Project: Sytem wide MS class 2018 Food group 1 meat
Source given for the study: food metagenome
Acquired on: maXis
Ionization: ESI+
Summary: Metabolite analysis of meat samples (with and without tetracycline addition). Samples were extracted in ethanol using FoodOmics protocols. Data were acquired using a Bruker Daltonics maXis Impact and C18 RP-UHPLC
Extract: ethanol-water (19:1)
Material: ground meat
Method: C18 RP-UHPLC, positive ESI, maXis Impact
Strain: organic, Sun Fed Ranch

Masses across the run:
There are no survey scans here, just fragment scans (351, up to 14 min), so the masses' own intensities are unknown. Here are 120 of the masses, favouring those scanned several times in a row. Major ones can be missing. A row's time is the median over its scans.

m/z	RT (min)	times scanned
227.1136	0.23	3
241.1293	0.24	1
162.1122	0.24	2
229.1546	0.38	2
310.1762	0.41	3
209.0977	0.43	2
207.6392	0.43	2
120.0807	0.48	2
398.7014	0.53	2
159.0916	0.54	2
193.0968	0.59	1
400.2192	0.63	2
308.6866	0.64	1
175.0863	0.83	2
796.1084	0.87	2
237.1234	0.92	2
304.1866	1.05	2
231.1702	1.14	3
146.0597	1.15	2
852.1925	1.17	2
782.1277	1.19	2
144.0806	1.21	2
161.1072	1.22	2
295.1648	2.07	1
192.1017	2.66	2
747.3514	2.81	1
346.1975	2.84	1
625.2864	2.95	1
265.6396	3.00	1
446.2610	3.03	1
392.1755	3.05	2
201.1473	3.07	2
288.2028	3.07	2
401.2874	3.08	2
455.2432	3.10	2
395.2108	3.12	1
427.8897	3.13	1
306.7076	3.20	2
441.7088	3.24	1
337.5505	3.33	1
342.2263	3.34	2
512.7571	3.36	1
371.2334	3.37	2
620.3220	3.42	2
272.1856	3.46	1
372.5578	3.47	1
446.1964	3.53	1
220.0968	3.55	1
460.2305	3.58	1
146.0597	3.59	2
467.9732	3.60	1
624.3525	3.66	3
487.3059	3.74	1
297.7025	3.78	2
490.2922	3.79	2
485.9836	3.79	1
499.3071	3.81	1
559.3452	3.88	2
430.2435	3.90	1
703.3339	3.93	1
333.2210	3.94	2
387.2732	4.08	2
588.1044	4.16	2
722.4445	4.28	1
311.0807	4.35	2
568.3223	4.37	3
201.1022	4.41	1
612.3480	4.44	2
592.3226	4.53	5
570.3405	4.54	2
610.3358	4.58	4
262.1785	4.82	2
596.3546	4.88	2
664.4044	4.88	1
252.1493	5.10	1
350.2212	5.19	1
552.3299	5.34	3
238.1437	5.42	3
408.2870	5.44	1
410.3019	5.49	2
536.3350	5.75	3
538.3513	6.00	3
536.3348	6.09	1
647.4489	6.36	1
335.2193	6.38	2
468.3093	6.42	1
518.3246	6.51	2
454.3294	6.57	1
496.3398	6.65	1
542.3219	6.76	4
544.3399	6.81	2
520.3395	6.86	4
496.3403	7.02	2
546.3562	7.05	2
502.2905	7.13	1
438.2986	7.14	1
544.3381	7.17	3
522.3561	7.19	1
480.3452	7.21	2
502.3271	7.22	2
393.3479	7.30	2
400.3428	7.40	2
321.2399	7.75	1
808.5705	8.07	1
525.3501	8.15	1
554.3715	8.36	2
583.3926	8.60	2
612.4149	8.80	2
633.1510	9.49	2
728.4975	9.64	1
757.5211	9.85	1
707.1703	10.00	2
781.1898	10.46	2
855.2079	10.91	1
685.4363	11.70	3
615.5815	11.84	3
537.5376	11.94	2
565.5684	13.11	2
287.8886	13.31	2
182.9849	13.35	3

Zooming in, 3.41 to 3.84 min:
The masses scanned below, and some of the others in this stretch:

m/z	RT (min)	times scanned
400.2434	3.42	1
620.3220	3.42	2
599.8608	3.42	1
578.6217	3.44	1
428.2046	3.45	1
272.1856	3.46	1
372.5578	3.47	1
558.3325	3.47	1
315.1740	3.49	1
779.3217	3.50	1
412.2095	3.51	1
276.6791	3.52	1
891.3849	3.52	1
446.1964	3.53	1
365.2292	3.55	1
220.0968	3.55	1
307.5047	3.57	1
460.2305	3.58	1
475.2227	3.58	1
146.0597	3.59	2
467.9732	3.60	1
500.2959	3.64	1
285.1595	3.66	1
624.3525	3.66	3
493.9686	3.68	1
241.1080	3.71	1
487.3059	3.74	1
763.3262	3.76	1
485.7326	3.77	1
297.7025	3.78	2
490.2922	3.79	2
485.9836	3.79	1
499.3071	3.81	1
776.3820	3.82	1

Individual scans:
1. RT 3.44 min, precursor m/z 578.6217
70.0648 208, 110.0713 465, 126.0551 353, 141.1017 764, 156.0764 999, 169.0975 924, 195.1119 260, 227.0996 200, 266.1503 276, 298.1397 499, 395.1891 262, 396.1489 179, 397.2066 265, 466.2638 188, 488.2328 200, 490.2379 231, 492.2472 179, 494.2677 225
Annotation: Fragments with one fitting formula: 156.0764 C6H10N3O2+, 70.0648 C4H8N+.

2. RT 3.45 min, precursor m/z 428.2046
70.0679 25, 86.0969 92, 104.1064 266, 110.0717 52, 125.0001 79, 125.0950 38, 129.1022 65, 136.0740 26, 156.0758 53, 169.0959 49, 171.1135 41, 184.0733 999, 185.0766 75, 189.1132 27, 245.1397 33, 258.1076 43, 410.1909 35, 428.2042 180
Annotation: Likely the lipid LPC 9:1;O2 (C17H34NO9P, [M+H]+).
Peaks: 86.0969 C5H12N+; 104.1064 C5H14NO+; 125.0001 C2H6O4P+; 184.0733 C5H15NO4P+; 428.2042 precursor

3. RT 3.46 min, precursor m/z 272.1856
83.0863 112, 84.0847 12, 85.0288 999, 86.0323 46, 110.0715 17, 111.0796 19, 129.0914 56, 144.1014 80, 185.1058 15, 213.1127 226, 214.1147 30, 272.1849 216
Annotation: Fragments are those of a acylcarnitine. Mass fits CAR 7:1, C14H25NO4, as [M+H]+. Double-bond position and branching are not determined.
Peaks: 83.0863 C6H11+; 85.0288 C4H5O2+; 129.0914 C7H13O2+; 144.1014 C7H14NO2+; 213.1127 C11H17O4+; 272.1849 precursor

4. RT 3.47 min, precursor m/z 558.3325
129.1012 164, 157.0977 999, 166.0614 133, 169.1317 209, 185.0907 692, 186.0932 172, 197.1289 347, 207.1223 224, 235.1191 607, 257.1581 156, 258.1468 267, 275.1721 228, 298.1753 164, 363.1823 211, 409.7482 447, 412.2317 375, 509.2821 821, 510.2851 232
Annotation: Not annotated.

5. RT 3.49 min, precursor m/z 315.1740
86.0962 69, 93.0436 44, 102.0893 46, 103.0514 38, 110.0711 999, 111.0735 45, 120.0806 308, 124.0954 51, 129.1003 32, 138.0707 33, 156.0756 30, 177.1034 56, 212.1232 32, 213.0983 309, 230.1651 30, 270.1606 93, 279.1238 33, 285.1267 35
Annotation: Fragments with one fitting formula: 120.0806 C8H10N+, 110.0711 C5H8N3+, 86.0962 C5H12N+.

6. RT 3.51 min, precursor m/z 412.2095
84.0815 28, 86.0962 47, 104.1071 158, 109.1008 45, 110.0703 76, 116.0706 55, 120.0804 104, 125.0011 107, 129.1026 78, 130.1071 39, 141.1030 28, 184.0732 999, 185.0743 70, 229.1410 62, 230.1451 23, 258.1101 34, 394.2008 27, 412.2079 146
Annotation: Tentatively the lipid LPC 9:1;O (C17H34NO8P, [M+H]+).
Peaks: 86.0962 C5H12N+; 104.1071 C5H14NO+; 109.1008 C8H13+; 116.0706 C5H10NO2+; 120.0804 C8H10N+; 184.0732 C5H15NO4P+; 412.2079 precursor

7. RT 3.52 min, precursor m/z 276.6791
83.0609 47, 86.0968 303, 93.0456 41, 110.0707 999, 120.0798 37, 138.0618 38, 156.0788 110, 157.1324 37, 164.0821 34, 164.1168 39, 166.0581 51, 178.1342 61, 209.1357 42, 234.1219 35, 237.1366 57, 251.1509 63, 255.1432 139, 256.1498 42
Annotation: Unknown.

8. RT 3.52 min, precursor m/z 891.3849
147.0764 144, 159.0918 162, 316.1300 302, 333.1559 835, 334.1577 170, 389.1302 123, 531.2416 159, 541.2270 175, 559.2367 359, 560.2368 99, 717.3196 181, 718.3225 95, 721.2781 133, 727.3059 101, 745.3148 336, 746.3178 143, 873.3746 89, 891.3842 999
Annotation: Tentatively CC(C)CC(NC(=O)CN)C(=O)NC(CO)C(=O)NC(CC(=O)O)C(=O)NCC(=O)NC(CCC(=O)O)C(=O)NC(Cc1c[nH]c2ccccc12)C(=O)NC(CCC(N)=O)C(=O)O or a related isomer (C38H54N10O15, [M+H]+).
Peaks: 147.0764 C5H11N2O3+; 159.0918 C10H11N2+; 873.3746 C38H53N10O14+; 891.3842 precursor

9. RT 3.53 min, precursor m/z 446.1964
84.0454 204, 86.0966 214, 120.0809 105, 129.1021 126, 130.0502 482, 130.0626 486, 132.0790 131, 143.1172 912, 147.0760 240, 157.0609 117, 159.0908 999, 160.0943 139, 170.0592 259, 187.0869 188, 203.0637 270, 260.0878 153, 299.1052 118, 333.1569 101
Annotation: Fragments with one fitting formula: 159.0908 C10H11N2+, 157.0609 C6H9N2O3+, 147.0760 C5H11N2O3+, 130.0502 C5H8NO3+, 120.0809 C8H10N+, 86.0966 C5H12N+, 84.0454 C4H6NO+. Tentative formulas, best first: C19H32N3O7S+, score 0.15.

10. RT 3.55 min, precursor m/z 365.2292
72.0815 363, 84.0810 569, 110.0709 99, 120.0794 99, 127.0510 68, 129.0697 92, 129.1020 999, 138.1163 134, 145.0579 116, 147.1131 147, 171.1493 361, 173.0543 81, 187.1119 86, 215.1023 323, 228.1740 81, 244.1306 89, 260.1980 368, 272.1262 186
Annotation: Fragments with one fitting formula: 129.0697 C10H9+, 110.0709 C5H8N3+, 84.0810 C5H10N+, 72.0815 C4H10N+.

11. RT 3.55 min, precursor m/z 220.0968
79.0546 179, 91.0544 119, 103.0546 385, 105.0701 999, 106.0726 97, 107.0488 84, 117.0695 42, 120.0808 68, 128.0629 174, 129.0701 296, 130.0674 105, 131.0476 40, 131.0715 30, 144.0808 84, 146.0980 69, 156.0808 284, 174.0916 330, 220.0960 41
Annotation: Ion formula C12H14NO3+; adduct and structure open. Class: Carboxylic acids and derivatives.
Peaks: 79.0546 C6H7+; 91.0544 C7H7+; 103.0546 C8H7+; 105.0701 C8H9+; 107.0488 C7H7O+; 117.0695 C9H9+; 120.0808 C8H10N+; 128.0629 C10H8+•; 129.0701 C10H9+; 144.0808 C10H10N+; 156.0808 C11H10N+; 174.0916 C11H12NO+; 220.0960 precursor

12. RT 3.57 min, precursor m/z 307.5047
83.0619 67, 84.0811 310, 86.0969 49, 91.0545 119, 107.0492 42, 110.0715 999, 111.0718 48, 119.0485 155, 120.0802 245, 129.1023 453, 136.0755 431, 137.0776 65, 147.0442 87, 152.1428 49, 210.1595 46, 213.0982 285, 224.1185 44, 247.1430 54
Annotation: Fragments with one fitting formula: 91.0545 C7H7+, 84.0811 C5H10N+.

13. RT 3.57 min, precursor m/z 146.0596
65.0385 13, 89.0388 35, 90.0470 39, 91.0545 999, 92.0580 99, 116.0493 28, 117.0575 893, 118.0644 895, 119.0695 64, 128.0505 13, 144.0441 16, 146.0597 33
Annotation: Ion formula C9H8NO+; adduct and structure open.
Peaks: 91.0545 C7H7+; 117.0575 C8H7N+•; 118.0644 C8H8N+; 146.0597 precursor

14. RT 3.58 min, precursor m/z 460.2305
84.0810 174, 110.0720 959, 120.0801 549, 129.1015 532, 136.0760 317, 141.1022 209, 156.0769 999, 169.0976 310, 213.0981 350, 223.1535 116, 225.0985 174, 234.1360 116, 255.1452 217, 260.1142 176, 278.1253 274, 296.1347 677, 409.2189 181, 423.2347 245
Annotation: Fragments with one fitting formula: 136.0760 C8H10NO+, 120.0801 C8H10N+, 84.0810 C5H10N+.

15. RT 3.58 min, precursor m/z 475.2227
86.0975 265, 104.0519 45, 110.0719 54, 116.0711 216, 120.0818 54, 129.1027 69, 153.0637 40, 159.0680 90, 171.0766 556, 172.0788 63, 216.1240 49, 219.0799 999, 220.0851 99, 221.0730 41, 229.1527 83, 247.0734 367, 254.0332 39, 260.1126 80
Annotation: Ion formula C20H35N4O7S+; adduct and structure open.
Peaks: 104.0519 C4H10NS+; 110.0719 C5H8N3+; 116.0711 C5H10NO2+; 120.0818 C8H10N+; 129.1027 C6H13N2O+; 171.0766 C7H11N2O3+; 216.1240 C10H18NO4+; 247.0734 C15H9N3O+•; 260.1126 C11H18NO6+

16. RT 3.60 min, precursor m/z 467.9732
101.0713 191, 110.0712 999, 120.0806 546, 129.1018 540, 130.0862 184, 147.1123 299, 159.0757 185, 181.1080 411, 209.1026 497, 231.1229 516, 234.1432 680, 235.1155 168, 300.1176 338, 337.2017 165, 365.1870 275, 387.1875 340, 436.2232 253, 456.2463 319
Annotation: Fragments with one fitting formula: 159.0757 C6H11N2O3+, 147.1123 C6H15N2O2+, 120.0806 C8H10N+, 110.0712 C5H8N3+, 101.0713 C4H9N2O+.

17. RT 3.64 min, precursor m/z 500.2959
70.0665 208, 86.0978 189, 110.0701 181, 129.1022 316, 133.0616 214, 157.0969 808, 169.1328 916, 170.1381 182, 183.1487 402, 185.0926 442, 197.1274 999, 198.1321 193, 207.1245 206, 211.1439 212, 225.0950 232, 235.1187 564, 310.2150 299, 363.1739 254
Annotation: Not annotated.

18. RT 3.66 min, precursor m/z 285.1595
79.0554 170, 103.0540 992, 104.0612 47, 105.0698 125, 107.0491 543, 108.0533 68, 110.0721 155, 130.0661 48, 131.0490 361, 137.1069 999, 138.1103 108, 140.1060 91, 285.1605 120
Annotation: Ion formula C17H21N2O2+; adduct and structure open.
Peaks: 103.0540 C8H7+; 105.0698 C8H9+; 107.0491 C7H7O+; 130.0661 C9H8N+; 131.0490 C9H7O+; 137.1069 C8H13N2+; 285.1605 precursor

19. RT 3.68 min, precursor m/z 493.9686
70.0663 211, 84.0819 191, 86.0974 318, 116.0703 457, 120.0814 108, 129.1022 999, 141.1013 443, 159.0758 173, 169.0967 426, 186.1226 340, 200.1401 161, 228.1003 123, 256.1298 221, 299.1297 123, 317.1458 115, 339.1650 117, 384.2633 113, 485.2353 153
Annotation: Fragments with one fitting formula: 159.0758 C6H11N2O3+, 120.0814 C8H10N+, 116.0703 C5H10NO2+, 86.0974 C5H12N+.

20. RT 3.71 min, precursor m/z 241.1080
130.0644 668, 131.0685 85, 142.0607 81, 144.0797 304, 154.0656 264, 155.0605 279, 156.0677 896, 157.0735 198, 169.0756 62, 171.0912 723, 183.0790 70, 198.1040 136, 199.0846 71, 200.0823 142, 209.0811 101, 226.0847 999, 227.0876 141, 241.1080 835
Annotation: C13H13N4O+; most likely C13H12N4O as [M+H]+. No structure assigned.
Peaks: 130.0644 C9H8N+; 154.0656 C11H8N+; 155.0605 C10H7N2+; 156.0677 C10H8N2+•; 169.0756 C11H9N2+; 171.0912 C11H11N2+; 200.0823 C11H10N3O+; 209.0811 C12H9N4+; 226.0847 C12H10N4O+•; 241.1080 precursor
Ranked candidates for C13H12N4O [M+H]+: CN1C(=N)NC(=O)C1=Cc1c[nH]c2ccccc12, p=0.43; CN1C(=N)N=C(Cc2c[nH]c3ccccc23)C1=O, p=0.33; something else, p=0.24

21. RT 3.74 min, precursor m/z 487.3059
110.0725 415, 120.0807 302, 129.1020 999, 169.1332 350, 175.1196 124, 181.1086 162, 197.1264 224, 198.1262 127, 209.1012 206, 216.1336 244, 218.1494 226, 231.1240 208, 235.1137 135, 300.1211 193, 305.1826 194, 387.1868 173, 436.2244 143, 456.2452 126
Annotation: Fragments with one fitting formula: 120.0807 C8H10N+.

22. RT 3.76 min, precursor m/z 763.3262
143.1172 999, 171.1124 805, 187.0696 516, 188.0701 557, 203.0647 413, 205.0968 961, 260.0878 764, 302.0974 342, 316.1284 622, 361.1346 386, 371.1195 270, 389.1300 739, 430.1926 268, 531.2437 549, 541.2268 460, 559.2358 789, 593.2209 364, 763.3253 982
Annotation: Best ion formula, uncertain: C33H47N8O13+.
Peaks: 143.1172 C7H15N2O+; 171.1124 C8H15N2O2+; 188.0701 C11H10NO2+; 205.0968 C11H13N2O2+; 316.1284 C16H18N3O4+; 763.3253 precursor

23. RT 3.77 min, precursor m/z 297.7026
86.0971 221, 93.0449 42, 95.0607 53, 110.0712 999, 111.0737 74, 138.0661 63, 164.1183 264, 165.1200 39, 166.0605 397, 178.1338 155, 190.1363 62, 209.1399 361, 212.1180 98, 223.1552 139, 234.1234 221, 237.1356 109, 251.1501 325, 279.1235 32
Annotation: Fragments with one fitting formula: 95.0607 C5H7N2+, 86.0971 C5H12N+.

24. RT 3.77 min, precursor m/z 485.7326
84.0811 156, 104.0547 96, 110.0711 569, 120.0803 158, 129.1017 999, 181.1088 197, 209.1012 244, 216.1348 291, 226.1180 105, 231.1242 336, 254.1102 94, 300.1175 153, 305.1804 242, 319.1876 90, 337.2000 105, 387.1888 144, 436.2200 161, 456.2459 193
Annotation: Fragments with one fitting formula: 120.0803 C8H10N+, 110.0711 C5H8N3+, 84.0811 C5H10N+.

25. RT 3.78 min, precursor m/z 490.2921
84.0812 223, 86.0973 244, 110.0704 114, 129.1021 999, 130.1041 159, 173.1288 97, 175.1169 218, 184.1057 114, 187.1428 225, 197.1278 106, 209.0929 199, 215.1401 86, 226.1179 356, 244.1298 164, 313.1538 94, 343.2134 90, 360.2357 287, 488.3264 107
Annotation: Fragments with one fitting formula: 110.0704 C5H8N3+, 86.0973 C5H12N+, 84.0812 C5H10N+.

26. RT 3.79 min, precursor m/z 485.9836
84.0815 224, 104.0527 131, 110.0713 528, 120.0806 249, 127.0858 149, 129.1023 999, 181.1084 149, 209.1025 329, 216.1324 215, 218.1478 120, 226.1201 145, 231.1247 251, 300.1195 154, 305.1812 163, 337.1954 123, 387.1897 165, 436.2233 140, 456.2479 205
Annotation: Fragments with one fitting formula: 120.0806 C8H10N+, 84.0815 C5H10N+.

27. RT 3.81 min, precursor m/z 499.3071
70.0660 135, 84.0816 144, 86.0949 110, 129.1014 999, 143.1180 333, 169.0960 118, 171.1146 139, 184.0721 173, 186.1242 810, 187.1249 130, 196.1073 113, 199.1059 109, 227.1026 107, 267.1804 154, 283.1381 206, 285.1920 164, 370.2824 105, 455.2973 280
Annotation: Fragments with one fitting formula: 84.0816 C5H10N+, 70.0660 C4H8N+.

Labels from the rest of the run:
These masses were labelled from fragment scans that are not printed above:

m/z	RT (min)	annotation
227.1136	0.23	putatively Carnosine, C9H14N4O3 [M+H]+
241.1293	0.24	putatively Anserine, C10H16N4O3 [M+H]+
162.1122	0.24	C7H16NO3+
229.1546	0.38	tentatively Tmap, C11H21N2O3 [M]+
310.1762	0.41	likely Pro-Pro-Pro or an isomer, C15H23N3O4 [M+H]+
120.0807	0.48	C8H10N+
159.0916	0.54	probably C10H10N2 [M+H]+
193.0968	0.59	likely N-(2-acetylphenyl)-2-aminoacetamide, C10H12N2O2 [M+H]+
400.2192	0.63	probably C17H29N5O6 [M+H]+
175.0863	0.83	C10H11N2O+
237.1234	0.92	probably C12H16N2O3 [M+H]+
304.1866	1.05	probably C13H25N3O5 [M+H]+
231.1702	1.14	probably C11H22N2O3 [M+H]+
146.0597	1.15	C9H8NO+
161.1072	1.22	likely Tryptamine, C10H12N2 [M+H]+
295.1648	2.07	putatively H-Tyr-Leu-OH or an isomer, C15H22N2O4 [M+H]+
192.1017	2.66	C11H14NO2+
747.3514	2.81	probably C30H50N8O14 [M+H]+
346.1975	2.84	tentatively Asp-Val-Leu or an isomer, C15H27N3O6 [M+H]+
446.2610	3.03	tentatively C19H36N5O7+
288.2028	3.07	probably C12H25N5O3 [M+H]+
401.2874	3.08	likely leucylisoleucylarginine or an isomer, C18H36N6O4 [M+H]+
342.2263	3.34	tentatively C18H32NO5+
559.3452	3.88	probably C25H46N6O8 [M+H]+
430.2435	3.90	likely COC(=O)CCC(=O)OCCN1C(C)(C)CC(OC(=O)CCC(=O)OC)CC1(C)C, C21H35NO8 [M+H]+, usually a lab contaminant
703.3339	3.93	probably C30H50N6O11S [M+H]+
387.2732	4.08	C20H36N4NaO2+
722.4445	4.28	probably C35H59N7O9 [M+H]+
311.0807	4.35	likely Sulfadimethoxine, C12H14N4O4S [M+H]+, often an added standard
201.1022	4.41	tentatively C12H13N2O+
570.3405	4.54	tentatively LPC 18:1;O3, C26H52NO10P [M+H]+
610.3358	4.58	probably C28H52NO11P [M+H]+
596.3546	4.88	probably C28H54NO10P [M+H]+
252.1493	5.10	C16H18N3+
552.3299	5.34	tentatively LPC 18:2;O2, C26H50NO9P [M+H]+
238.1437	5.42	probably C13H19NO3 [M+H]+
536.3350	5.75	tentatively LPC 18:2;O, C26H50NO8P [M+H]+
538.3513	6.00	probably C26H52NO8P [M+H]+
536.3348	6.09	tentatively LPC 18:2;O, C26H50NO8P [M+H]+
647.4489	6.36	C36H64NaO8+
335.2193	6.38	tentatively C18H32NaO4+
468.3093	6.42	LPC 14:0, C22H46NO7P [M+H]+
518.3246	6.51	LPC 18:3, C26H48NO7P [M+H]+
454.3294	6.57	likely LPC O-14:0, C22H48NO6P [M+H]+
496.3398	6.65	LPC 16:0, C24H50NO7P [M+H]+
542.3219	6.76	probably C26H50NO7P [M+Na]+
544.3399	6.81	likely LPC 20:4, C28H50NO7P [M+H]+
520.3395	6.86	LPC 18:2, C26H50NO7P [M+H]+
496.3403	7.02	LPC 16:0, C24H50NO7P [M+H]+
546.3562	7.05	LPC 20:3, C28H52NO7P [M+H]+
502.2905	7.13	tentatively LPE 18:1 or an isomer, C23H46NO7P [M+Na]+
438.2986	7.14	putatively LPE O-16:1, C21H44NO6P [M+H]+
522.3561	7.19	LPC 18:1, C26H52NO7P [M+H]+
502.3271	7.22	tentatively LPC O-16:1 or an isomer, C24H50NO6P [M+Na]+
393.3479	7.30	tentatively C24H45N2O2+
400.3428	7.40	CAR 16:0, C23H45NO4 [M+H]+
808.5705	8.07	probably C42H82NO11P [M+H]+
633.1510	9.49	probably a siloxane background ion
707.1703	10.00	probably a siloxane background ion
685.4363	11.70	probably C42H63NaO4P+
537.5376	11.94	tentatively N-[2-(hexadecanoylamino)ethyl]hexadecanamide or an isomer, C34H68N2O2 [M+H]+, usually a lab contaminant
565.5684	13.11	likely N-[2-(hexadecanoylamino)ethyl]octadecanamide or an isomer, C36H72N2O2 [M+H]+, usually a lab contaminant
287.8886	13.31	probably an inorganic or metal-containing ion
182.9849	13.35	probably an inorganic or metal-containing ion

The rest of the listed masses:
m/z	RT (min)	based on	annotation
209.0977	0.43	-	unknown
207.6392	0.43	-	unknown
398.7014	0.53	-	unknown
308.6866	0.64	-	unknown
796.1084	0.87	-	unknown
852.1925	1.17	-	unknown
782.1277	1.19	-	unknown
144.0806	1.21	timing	probably [M+H-NH3]+ of the molecule that gives 161.1072 (likely Tryptamine)
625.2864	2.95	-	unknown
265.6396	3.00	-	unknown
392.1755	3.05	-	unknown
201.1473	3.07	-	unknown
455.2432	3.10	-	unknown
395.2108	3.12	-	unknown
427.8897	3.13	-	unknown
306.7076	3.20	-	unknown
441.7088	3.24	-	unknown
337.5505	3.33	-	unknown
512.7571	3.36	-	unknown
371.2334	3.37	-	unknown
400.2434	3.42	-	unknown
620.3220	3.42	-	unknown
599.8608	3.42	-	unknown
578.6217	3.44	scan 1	unknown
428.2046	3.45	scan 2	likely LPC 9:1;O2, C17H34NO9P [M+H]+
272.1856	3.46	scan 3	CAR 7:1, C14H25NO4 [M+H]+
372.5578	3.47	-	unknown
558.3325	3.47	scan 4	unknown
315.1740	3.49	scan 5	unknown
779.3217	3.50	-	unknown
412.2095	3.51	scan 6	tentatively LPC 9:1;O, C17H34NO8P [M+H]+
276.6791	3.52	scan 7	unknown
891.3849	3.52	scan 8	tentatively CC(C)CC(NC(=O)CN)C(=O)NC(CO)C(=O)NC(CC(=O)O)C(=O)NCC(=O)NC(CCC(=O)O)C(=O)NC(Cc1c[nH]c2ccccc12)C(=O)NC(CCC(N)=O)C(=O)O or an isomer, C38H54N10O15 [M+H]+
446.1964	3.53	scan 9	unknown
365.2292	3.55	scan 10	unknown
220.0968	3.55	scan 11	C12H14NO3+
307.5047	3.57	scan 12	unknown
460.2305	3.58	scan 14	unknown
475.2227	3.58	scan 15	C20H35N4O7S+
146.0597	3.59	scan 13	C9H8NO+
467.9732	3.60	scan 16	unknown
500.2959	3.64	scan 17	unknown
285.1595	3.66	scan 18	C17H21N2O2+
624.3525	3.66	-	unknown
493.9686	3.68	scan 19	unknown
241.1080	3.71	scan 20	probably C13H12N4O [M+H]+
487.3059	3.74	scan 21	unknown
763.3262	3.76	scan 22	tentatively C33H47N8O13+
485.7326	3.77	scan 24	unknown
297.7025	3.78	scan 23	unknown
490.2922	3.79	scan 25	unknown
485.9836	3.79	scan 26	unknown
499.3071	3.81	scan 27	unknown
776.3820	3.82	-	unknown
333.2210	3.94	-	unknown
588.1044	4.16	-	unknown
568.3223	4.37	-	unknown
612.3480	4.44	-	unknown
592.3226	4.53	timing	probably [M+Na]+ of the molecule that gives 570.3405 (tentatively LPC 18:1;O3)
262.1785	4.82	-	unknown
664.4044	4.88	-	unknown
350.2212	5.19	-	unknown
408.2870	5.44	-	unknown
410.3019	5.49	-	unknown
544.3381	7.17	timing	probably [M+Na]+ of the molecule that gives 522.3561 (LPC 18:1)
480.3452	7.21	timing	probably [M+H]+ of the molecule that gives 502.3271 (tentatively LPC O-16:1 or an isomer)
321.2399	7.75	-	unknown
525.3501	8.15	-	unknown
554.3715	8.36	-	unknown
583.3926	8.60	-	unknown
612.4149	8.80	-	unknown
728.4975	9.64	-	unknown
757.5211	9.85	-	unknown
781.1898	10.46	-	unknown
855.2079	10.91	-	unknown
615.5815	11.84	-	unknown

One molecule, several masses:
- At 1.22 min, 2 masses probably come from one molecule, likely Tryptamine (C10H12N2): 161.1072 [M+H]+ and 144.0806 [M+H-NH3]+.
- At 4.54 min, 2 masses probably come from one molecule, tentatively LPC 18:1;O3 (C26H52NO10P): 570.3405 [M+H]+ and 592.3226 [M+Na]+.
- At 7.19 min, 2 masses probably come from one molecule, LPC 18:1 (C26H52NO7P): 522.3561 [M+H]+ and 544.3381 [M+Na]+.
- At 7.22 min, 2 masses probably come from one molecule, tentatively LPC O-16:1 or an isomer (C24H50NO6P): 502.3271 [M+Na]+ and 480.3452 [M+H]+.